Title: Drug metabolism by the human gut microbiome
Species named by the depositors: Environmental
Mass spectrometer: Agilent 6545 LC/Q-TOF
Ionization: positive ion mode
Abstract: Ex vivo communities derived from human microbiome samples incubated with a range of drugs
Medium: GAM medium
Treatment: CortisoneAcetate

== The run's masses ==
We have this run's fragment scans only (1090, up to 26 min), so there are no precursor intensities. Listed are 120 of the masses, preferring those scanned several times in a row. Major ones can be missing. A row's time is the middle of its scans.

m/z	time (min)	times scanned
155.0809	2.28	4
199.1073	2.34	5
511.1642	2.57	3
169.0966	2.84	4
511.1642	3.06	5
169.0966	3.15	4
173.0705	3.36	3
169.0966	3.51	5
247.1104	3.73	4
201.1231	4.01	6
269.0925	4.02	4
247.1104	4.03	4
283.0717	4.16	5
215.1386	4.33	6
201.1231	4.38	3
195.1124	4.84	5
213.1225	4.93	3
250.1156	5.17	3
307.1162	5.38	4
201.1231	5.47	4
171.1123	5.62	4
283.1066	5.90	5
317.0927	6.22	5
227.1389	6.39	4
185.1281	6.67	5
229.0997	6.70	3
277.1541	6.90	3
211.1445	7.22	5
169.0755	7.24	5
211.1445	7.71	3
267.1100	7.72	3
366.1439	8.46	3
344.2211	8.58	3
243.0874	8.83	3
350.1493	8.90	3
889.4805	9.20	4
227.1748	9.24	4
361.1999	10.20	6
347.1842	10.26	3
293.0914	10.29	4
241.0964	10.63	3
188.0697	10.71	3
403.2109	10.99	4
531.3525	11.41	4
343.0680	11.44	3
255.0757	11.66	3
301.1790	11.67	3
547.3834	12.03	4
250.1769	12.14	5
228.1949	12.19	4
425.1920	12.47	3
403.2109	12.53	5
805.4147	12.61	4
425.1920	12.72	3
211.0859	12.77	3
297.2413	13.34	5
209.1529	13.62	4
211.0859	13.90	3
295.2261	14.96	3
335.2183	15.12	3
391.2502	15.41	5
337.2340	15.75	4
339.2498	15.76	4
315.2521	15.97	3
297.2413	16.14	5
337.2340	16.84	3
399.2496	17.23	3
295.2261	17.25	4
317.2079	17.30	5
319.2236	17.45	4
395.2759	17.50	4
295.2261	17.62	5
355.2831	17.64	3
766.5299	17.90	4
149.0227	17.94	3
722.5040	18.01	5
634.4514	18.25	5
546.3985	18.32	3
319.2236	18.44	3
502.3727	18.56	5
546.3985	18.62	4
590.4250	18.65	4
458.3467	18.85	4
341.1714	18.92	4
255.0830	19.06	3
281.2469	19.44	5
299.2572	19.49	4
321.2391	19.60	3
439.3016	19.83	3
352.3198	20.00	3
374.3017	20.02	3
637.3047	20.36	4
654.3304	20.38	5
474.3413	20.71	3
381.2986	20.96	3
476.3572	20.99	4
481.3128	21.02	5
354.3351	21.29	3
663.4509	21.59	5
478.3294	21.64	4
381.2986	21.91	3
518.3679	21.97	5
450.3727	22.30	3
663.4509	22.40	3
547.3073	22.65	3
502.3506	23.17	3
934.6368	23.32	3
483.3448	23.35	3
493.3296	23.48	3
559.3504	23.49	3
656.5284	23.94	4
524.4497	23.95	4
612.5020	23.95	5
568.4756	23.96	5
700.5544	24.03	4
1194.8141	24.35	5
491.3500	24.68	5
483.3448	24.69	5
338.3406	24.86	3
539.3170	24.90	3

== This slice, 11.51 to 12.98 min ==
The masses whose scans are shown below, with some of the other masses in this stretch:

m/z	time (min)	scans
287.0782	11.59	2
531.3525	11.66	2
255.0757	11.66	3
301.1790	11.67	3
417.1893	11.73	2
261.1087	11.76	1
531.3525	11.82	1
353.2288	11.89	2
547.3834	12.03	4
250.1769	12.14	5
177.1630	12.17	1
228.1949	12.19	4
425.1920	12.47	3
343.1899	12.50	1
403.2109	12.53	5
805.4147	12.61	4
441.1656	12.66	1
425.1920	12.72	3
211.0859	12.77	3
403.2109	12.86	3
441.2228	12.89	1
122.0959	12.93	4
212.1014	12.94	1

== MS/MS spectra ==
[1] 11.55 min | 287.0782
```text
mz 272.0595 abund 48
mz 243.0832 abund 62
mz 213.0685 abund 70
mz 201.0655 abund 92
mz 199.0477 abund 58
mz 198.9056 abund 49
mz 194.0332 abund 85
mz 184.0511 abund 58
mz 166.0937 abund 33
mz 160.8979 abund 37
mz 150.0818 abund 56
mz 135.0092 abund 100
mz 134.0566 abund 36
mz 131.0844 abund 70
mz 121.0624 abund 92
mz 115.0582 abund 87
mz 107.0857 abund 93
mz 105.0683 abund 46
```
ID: Fragments with one fitting formula: 131.0844 C10H11+, 107.0857 C8H11+. No formula scored well. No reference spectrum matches.

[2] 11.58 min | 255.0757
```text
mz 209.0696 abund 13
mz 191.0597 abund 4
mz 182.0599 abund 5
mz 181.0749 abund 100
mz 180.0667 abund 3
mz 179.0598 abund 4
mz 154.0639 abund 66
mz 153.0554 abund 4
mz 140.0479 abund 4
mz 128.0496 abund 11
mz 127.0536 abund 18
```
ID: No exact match. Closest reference: methyl 1-oxo-4-(1H-pyrrol-2-yl)-2H-isoquinoline-3-carboxylate, COC(=O)c1[nH]c(=O)c2ccccc2c1-c1ccc[nH]1 ([M+H]+ 269.0921), shifted by -14.0157 (-CH2). Formula C14H10N2O3, [M+H]+. Reads as one CH2 fewer (demethylated form or lower homolog). The formula is firmer than the structure.
Peak formulas, by exact mass:
127.0536 C10H7+
128.0496 C9H6N+
140.0479 C10H6N+
154.0639 C11H8N+
179.0598 C12H7N2+ loss of C2H4O3
181.0749 C12H9N2+ loss of C2H2O3
191.0597 C13H7N2+ loss of CH2O2 + H2O
209.0696 C13H9N2O+ loss of CH2O2

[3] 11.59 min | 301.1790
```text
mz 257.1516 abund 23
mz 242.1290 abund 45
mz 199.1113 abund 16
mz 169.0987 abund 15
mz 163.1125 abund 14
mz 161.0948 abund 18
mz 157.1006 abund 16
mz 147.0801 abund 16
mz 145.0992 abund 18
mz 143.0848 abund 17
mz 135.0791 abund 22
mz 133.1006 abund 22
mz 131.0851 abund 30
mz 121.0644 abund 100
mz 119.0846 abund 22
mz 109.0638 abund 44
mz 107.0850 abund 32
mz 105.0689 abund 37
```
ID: C19H25O3+; most likely C19H24O3 as [M+H]+. No structure assigned. (p = 0.83). Class: Steroids and steroid derivatives.
Peak formulas, by exact mass:
105.0689 C8H9+
107.0850 C8H11+
109.0638 C7H9O+
119.0846 C9H11+
121.0644 C8H9O+
131.0851 C10H11+
133.1006 C10H13+
135.0791 C9H11O+
143.0848 C11H11+
147.0801 C10H11O+
157.1006 C12H13+
161.0948 C11H13O+
199.1113 C14H15O+
242.1290 C16H18O2+•
257.1516 C17H21O2+ loss of C2H4O

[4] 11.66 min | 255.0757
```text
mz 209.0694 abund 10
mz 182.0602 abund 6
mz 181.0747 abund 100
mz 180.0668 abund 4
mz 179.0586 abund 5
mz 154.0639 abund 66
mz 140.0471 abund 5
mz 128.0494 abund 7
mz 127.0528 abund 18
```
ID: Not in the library, but it fragments like methyl 1-oxo-4-(1H-pyrrol-2-yl)-2H-isoquinoline-3-carboxylate (COC(=O)c1[nH]c(=O)c2ccccc2c1-c1ccc[nH]1) offset by -14.0157 = -CH2. Ion C14H11N2O3+, neutral C14H10N2O3. Suggests one CH2 fewer (demethylated form or lower homolog). The scaffold is a hypothesis.
Peak formulas, by exact mass:
127.0528 C10H7+
128.0494 C9H6N+
154.0639 C11H8N+
179.0586 C12H7N2+ loss of C2H4O3
181.0747 C12H9N2+ loss of C2H2O3
209.0694 C13H9N2O+ loss of CH2O2

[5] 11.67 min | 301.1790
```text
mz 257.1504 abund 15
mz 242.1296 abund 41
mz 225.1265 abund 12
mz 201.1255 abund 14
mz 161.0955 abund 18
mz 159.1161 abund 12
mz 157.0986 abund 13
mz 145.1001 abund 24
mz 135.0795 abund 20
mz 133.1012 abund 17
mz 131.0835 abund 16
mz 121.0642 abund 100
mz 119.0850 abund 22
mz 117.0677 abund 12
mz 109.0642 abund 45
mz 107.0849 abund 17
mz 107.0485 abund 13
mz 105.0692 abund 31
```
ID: C19H25O3+; most likely C19H24O3 as [M+H]+. No structure assigned. (p = 0.84). Class: Steroids and steroid derivatives.
Peak formulas, by exact mass:
105.0692 C8H9+
107.0485 C7H7O+
107.0849 C8H11+
109.0642 C7H9O+
119.0850 C9H11+
121.0642 C8H9O+
133.1012 C10H13+
135.0795 C9H11O+
145.1001 C11H13+
159.1161 C12H15+
161.0955 C11H13O+
201.1255 C14H17O+
225.1265 C16H17O+ loss of C3H8O2
242.1296 C16H18O2+•
257.1504 C17H21O2+ loss of C2H4O

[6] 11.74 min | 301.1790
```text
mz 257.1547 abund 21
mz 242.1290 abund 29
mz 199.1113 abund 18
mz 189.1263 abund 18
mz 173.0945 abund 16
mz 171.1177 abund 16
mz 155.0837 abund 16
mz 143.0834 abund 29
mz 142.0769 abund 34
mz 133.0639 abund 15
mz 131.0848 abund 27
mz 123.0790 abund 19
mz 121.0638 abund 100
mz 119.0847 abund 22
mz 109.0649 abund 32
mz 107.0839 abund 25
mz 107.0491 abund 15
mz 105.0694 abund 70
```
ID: C19H25O3+; most likely C19H24O3 as [M+H]+. No structure assigned. (p = 0.83). Class: Steroids and steroid derivatives.
Peak formulas, by exact mass:
105.0694 C8H9+
107.0491 C7H7O+
107.0839 C8H11+
109.0649 C7H9O+
119.0847 C9H11+
121.0638 C8H9O+
123.0790 C8H11O+
131.0848 C10H11+
133.0639 C9H9O+
142.0769 C11H10+•
155.0837 C12H11+
173.0945 C12H13O+
189.1263 C13H17O+
199.1113 C14H15O+
242.1290 C16H18O2+•

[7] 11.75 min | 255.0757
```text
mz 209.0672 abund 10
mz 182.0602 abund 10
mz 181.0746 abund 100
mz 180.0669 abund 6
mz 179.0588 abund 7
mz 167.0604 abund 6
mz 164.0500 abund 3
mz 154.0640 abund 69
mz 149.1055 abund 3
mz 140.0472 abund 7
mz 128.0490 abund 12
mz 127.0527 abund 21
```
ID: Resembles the [M+H]+ spectrum of methyl 1-oxo-4-(1H-pyrrol-2-yl)-2H-isoquinoline-3-carboxylate (COC(=O)c1[nH]c(=O)c2ccccc2c1-c1ccc[nH]1, m/z 269.0921); the precursor differs by -CH2. Ion C14H11N2O3+, neutral C14H10N2O3. Suggests one CH2 fewer (demethylated form or lower homolog). The scaffold is a hypothesis.
Peak formulas, by exact mass:
127.0527 C10H7+
128.0490 C9H6N+
154.0640 C11H8N+
167.0604 C11H7N2+ loss of C3H4O3
179.0588 C12H7N2+ loss of C2H4O3
181.0746 C12H9N2+ loss of C2H2O3

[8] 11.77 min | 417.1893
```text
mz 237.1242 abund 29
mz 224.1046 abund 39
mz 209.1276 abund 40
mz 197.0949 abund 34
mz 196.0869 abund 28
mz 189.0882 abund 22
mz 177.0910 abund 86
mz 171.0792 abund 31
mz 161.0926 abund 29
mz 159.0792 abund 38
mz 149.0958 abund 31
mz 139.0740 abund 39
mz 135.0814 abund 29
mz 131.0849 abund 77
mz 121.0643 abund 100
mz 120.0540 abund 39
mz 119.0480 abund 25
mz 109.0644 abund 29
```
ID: C23H29O7+; most likely C23H28O7 as [M+H]+. No structure assigned. (p = 0.84).
Ranked candidates for C23H28O7 [M+H]+:
19% COC1=C(C)C2CC(=O)OC3CC4C(C)C=C(OC(C)=O)C(=O)C4(C)C(C1=O)C32C
6% CC(=O)OC1=CC(=O)C=C2CCC3C(C(=O)CC4(C)C3CCC4(O)C(=O)CO)C21C
75% none of these
Peak formulas, by exact mass:
109.0644 C7H9O+
119.0480 C8H7O+
121.0643 C8H9O+
131.0849 C10H11+
139.0740 C8H11O2+
149.0958 C10H13O+
159.0792 C11H11O+
171.0792 C12H11O+
177.0910 C11H13O2+
196.0869 C14H12O+•
197.0949 C14H13O+
224.1046 C12H16O4+•

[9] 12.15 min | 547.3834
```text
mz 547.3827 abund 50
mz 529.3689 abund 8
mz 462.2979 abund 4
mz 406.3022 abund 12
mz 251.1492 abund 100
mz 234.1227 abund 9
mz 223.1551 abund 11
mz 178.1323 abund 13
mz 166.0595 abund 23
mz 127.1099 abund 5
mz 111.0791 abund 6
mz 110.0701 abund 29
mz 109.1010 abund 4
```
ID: Best ion formula, uncertain: C30H51N4O5+. (p = 0.88).
Peak formulas, by exact mass:
109.1010 C8H13+
110.0701 C5H8N3+
111.0791 C7H11O+
166.0595 C7H8N3O2+
178.1323 C10H16N3+
223.1551 C11H19N4O+
234.1227 C12H16N3O2+
251.1492 C12H19N4O2+
406.3022 C23H40N3O3+
529.3689 C30H49N4O4+ loss of H2O
547.3827 precursor

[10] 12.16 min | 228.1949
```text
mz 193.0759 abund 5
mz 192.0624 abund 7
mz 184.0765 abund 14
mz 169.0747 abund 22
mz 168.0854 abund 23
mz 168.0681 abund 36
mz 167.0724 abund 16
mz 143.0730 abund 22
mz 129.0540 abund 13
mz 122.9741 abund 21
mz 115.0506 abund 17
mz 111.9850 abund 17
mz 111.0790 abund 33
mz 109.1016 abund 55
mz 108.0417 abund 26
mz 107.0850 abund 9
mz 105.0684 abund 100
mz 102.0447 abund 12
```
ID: Best ion formula, uncertain: C13H26NO2+. Much of the strong signal is not assigned to this ion.

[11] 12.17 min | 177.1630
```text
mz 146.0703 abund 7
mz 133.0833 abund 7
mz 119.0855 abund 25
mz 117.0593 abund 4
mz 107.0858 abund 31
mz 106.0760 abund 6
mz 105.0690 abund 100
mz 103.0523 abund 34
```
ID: Best ion formula, uncertain: C13H21+. A better scan would help confirm this. (p = 0.56).
Peak formulas, by exact mass:
105.0690 C8H9+ loss of C5H12
107.0858 C8H11+ loss of C5H10
119.0855 C9H11+ loss of C4H10

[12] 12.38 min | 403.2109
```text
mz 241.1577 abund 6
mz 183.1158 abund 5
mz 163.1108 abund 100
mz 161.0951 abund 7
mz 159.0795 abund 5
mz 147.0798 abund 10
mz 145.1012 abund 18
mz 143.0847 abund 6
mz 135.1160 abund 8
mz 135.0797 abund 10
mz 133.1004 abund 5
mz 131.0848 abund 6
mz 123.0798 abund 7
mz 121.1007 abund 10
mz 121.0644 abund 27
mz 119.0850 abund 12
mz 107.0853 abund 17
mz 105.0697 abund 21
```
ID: Composition C23H31O6+; not identified further. (p = 1.00). Class: Steroids and steroid derivatives.
Peak formulas, by exact mass:
105.0697 C8H9+
107.0853 C8H11+
119.0850 C9H11+
121.0644 C8H9O+
121.1007 C9H13+
123.0798 C8H11O+
131.0848 C10H11+
133.1004 C10H13+
135.0797 C9H11O+
135.1160 C10H15+
143.0847 C11H11+
145.1012 C11H13+
147.0798 C10H11O+
159.0795 C11H11O+
161.0951 C11H13O+
163.1108 C11H15O+
183.1158 C14H15+
241.1577 C17H21O+

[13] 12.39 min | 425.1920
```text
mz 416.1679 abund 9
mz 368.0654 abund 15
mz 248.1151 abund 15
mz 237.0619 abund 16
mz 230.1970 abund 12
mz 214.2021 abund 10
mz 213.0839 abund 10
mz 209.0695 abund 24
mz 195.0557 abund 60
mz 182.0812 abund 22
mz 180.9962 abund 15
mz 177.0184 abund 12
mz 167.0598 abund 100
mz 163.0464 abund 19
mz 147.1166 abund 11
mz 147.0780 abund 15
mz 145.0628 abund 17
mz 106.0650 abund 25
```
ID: Composition C23H30NaO6+; not identified further. This ion alone may not settle the call. Much of the strong signal is not assigned to this ion.

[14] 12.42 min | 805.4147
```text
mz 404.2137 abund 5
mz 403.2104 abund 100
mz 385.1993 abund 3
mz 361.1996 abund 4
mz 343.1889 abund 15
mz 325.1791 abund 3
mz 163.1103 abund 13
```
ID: Composition C46H61O12+; not identified further. (p = 1.00). Class: Steroids and steroid derivatives.
Peak formulas, by exact mass:
163.1103 C11H15O+
343.1889 C21H27O4+
361.1996 C21H29O5+
403.2104 C23H31O6+

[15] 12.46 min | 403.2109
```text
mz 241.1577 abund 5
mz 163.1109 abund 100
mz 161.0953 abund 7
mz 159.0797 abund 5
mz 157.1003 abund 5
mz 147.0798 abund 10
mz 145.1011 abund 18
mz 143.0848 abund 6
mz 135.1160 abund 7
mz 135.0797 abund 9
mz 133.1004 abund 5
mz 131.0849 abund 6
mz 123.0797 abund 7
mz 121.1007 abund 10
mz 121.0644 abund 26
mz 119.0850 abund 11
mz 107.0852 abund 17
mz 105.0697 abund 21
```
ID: Composition C23H31O6+; not identified further. (p = 1.00). Class: Steroids and steroid derivatives.
Peak formulas, by exact mass:
105.0697 C8H9+
107.0852 C8H11+
119.0850 C9H11+
121.0644 C8H9O+
121.1007 C9H13+
123.0797 C8H11O+
131.0849 C10H11+
133.1004 C10H13+
135.0797 C9H11O+
135.1160 C10H15+
143.0848 C11H11+
145.1011 C11H13+
147.0798 C10H11O+
157.1003 C12H13+
159.0797 C11H11O+
161.0953 C11H13O+
163.1109 C11H15O+
241.1577 C17H21O+

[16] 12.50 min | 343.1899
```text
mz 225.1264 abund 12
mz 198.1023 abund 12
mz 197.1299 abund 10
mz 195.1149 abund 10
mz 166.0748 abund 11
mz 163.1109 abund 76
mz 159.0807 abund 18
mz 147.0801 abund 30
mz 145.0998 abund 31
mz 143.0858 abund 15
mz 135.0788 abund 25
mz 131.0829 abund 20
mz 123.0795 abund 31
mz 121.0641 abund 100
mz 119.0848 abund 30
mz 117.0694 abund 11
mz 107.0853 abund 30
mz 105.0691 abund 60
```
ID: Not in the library, but it fragments like Cortisone (CC12CCC(=O)C=C1CCC1C2C(=O)CC2(C)C1CCC2(O)C(=O)CO) offset by -18.0106 = -H2O. Ion formula C21H27O4+. The scaffold is a hypothesis.
Peak formulas, by exact mass:
105.0691 C8H9+
107.0853 C8H11+
117.0694 C9H9+
119.0848 C9H11+
121.0641 C8H9O+
123.0795 C8H11O+
135.0788 C9H11O+
143.0858 C11H11+
145.0998 C11H13+
147.0801 C10H11O+
159.0807 C11H11O+
163.1109 C11H15O+
195.1149 C15H15+
225.1264 C16H17O+

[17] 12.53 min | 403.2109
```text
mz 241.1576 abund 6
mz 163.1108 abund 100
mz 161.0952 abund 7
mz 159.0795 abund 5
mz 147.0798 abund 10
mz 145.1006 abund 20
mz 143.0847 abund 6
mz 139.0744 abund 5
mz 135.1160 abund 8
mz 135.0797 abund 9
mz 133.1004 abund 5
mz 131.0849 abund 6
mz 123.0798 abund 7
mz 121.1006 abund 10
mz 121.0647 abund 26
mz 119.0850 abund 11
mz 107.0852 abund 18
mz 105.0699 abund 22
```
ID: Composition C23H31O6+; not identified further. (p = 1.00). Class: Steroids and steroid derivatives.
Peak formulas, by exact mass:
105.0699 C8H9+
107.0852 C8H11+
119.0850 C9H11+
121.0647 C8H9O+
121.1006 C9H13+
123.0798 C8H11O+
131.0849 C10H11+
133.1004 C10H13+
135.0797 C9H11O+
135.1160 C10H15+
139.0744 C8H11O2+
143.0847 C11H11+
145.1006 C11H13+
147.0798 C10H11O+
159.0795 C11H11O+
161.0952 C11H13O+
163.1108 C11H15O+
241.1576 C17H21O+

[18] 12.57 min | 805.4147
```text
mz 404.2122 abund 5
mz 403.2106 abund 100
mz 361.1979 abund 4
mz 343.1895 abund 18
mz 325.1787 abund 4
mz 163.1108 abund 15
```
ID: Composition C46H61O12+; not identified further. (p = 1.00). Class: Steroids and steroid derivatives.
Peak formulas, by exact mass:
163.1108 C11H15O+
325.1787 C21H25O3+
343.1895 C21H27O4+
403.2106 C23H31O6+

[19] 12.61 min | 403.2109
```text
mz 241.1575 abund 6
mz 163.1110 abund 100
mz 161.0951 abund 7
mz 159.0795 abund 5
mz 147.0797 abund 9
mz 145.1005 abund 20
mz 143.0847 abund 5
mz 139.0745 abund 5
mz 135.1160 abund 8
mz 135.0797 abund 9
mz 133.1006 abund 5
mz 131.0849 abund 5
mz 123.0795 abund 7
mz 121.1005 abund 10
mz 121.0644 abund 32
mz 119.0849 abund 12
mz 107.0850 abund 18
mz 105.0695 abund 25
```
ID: Composition C23H31O6+; not identified further. (p = 1.00). Class: Steroids and steroid derivatives.
Peak formulas, by exact mass:
105.0695 C8H9+
107.0850 C8H11+
119.0849 C9H11+
121.0644 C8H9O+
121.1005 C9H13+
123.0795 C8H11O+
131.0849 C10H11+
133.1006 C10H13+
135.0797 C9H11O+
135.1160 C10H15+
139.0745 C8H11O2+
143.0847 C11H11+
145.1005 C11H13+
147.0797 C10H11O+
159.0795 C11H11O+
161.0951 C11H13O+
163.1110 C11H15O+
241.1575 C17H21O+

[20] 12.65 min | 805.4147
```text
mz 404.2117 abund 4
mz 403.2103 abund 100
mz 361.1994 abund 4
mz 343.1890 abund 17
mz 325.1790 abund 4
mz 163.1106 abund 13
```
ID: Composition C46H61O12+; not identified further. (p = 1.00). Class: Steroids and steroid derivatives.
Peak formulas, by exact mass:
163.1106 C11H15O+
325.1790 C21H25O3+
343.1890 C21H27O4+
361.1994 C21H29O5+
403.2103 C23H31O6+

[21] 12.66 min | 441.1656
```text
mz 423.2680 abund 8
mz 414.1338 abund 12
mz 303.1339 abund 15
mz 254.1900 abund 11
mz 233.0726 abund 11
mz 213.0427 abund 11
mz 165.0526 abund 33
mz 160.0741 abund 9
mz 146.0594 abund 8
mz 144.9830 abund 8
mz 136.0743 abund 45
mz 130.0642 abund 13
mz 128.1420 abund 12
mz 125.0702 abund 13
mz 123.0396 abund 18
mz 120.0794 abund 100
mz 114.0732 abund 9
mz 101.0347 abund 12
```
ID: Fragments with one fitting formula: 130.0642 C9H8N+, 128.1420 C8H18N+. Formula candidates: C23H25N2O7+ 0.38. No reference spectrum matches.

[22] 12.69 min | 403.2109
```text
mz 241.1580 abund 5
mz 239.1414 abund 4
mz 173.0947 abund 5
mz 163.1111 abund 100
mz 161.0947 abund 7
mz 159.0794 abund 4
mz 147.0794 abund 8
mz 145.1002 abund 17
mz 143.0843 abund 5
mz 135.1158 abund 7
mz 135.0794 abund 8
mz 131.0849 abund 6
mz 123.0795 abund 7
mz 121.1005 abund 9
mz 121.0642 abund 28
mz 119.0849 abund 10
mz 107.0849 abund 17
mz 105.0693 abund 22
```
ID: Composition C23H31O6+; not identified further. (p = 1.00). Class: Steroids and steroid derivatives.
Peak formulas, by exact mass:
105.0693 C8H9+
107.0849 C8H11+
119.0849 C9H11+
121.0642 C8H9O+
121.1005 C9H13+
123.0795 C8H11O+
131.0849 C10H11+
135.0794 C9H11O+
135.1158 C10H15+
143.0843 C11H11+
145.1002 C11H13+
147.0794 C10H11O+
159.0794 C11H11O+
161.0947 C11H13O+
163.1111 C11H15O+
173.0947 C12H13O+
239.1414 C17H19O+
241.1580 C17H21O+

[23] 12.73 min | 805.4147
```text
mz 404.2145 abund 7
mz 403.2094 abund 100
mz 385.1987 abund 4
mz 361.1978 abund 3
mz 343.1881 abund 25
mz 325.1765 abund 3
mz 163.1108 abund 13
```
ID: Composition C46H61O12+; not identified further. (p = 1.00). Class: Steroids and steroid derivatives.
Peak formulas, by exact mass:
163.1108 C11H15O+
343.1881 C21H27O4+
403.2094 C23H31O6+

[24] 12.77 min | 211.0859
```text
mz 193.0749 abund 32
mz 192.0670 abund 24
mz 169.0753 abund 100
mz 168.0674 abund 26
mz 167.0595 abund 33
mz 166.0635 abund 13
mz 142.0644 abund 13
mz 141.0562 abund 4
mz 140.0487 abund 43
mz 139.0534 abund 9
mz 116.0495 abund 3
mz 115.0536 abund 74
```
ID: [M+H]+ of C13H10N2O; a weak lead is 1-acetyl beta carboline, CC(=O)c1nccc2c1[nH]c1ccccc12 or something close to it. (p = 0.58).
Ranked candidates for C13H10N2O [M+H]+:
32% 1-acetyl beta carboline, CC(=O)c1nccc2c1[nH]c1ccccc12
6% 1-(1H-perimidin-2-yl)ethanone, CC(=O)C1=Nc2cccc3cccc(c23)N1
3% 1-(9H-pyrido[3,4-b]indol-4-yl)ethanone, CC(=O)c1cncc2[nH]c3ccccc3c12
59% none of these
Peak formulas, by exact mass:
115.0536 C9H7+ loss of C4H4N2O
139.0534 C11H7+ loss of C2H4N2O
140.0487 C10H6N+ loss of C3H5NO
142.0644 C10H8N+ loss of C3H3NO
166.0635 C12H8N+ loss of CH3NO
167.0595 C11H7N2+ loss of C2H4O
168.0674 C11H8N2+•
169.0753 C11H9N2+ loss of C2H2O
192.0670 C13H8N2+•
193.0749 C13H9N2+ loss of H2O

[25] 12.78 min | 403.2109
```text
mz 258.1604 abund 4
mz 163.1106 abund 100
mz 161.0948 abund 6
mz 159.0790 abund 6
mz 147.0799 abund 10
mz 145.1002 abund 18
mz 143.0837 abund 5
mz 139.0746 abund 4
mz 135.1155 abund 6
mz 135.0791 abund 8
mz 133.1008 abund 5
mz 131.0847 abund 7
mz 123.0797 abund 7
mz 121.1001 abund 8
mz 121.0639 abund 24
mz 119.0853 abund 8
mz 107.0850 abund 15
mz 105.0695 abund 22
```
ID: Composition C23H31O6+; not identified further. (p = 1.00). Class: Steroids and steroid derivatives.
Peak formulas, by exact mass:
105.0695 C8H9+
107.0850 C8H11+
119.0853 C9H11+
121.0639 C8H9O+
121.1001 C9H13+
123.0797 C8H11O+
131.0847 C10H11+
133.1008 C10H13+
135.0791 C9H11O+
135.1155 C10H15+
139.0746 C8H11O2+
143.0837 C11H11+
145.1002 C11H13+
147.0799 C10H11O+
159.0790 C11H11O+
161.0948 C11H13O+
163.1106 C11H15O+

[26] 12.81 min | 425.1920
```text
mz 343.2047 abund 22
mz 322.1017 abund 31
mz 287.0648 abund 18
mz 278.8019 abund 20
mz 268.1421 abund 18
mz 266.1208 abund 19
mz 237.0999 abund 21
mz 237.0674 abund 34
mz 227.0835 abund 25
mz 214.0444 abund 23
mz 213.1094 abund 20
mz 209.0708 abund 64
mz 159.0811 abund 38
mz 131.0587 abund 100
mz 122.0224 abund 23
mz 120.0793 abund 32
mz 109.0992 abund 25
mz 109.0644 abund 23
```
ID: No formula scored well. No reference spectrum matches.

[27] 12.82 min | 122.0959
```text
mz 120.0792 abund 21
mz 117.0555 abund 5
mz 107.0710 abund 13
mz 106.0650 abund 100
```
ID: C8H12N+; most likely C8H11N as [M+H]+. No structure assigned. (p = 0.98). Class: Pyridines and derivatives.
Ranked candidates for C8H11N [M+H]+:
12% 2,4,6-Trimethylpyridine, Cc1cc(C)nc(C)c1
3% 2,4,5-trimethylpyridine, Cc1cc(C)c(C)cn1
3% 2,3,6-trimethylpyridine, Cc1ccc(C)c(C)n1
3% 2,3,4-trimethylpyridine, Cc1ccnc(C)c1C
3% 2,3,5-Trimethylpyridine, Cc1cnc(C)c(C)c1
76% none of these
Peak formulas, by exact mass:
106.0650 C7H8N+ loss of CH4

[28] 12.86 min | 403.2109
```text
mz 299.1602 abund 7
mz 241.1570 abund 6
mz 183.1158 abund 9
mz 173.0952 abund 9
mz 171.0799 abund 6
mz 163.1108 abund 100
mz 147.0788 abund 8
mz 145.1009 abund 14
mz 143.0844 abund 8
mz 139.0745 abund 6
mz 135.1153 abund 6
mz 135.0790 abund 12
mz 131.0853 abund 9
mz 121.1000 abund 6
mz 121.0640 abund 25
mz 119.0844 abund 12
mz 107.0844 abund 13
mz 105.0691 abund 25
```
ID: C23H31O6+; most likely C23H30O6 as [M+H]+. No structure assigned. (p = 0.97). Class: Steroids and steroid derivatives.
Peak formulas, by exact mass:
105.0691 C8H9+
107.0844 C8H11+
119.0844 C9H11+
121.0640 C8H9O+
121.1000 C9H13+
131.0853 C10H11+
135.0790 C9H11O+
135.1153 C10H15+
139.0745 C8H11O2+
143.0844 C11H11+
145.1009 C11H13+
147.0788 C10H11O+
163.1108 C11H15O+
171.0799 C12H11O+
173.0952 C12H13O+
183.1158 C14H15+
241.1570 C17H21O+

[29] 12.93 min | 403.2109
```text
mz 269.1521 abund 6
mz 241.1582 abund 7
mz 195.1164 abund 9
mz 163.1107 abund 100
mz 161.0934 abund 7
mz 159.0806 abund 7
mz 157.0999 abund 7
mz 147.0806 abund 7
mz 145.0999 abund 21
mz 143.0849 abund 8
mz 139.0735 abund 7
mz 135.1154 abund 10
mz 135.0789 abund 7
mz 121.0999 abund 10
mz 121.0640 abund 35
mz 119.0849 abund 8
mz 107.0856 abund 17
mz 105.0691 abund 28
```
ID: C23H31O6+; most likely C23H30O6 as [M+H]+. No structure assigned. (p = 0.97). Class: Steroids and steroid derivatives.
Peak formulas, by exact mass:
105.0691 C8H9+
107.0856 C8H11+
119.0849 C9H11+
121.0640 C8H9O+
121.0999 C9H13+
135.0789 C9H11O+
135.1154 C10H15+
139.0735 C8H11O2+
143.0849 C11H11+
145.0999 C11H13+
147.0806 C10H11O+
157.0999 C12H13+
159.0806 C11H11O+
163.1107 C11H15O+
195.1164 C15H15+
241.1582 C17H21O+
269.1521 C18H21O2+

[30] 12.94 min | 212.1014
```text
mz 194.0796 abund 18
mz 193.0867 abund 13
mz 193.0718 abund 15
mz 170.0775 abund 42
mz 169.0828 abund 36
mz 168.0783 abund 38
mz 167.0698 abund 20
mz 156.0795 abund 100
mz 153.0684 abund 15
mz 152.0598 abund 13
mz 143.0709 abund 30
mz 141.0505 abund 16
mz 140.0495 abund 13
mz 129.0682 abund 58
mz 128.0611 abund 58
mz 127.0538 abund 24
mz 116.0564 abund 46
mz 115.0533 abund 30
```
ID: No formula scored well. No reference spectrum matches.

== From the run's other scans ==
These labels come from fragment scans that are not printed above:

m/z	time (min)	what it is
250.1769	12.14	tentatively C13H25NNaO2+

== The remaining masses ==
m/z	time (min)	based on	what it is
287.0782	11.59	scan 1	unassigned
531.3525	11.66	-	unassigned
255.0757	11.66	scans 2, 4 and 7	probably C14H10N2O3 [M+H]+
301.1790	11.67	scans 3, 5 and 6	probably C19H24O3 [M+H]+
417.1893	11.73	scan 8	probably C23H28O7 [M+H]+
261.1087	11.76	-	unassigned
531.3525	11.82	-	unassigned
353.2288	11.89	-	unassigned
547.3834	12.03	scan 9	tentatively C30H51N4O5+
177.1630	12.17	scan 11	tentatively C13H21+
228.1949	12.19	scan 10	tentatively C13H26NO2+ (the spectrum may be mixed)
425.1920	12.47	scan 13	probably C23H30NaO6+ (the spectrum may be mixed)
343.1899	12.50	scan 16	C21H27O4+
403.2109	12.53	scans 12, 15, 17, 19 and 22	C23H31O6+
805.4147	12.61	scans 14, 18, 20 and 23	C46H61O12+
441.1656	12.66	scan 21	unassigned
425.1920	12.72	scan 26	unassigned
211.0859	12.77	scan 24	tentatively 1-acetyl beta carboline or an isomer, C13H10N2O [M+H]+
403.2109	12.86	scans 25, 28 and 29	probably C23H30O6 [M+H]+
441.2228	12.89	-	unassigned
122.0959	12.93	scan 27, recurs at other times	probably C8H11N [M+H]+ (perhaps background, or a peak's tail)
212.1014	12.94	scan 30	unassigned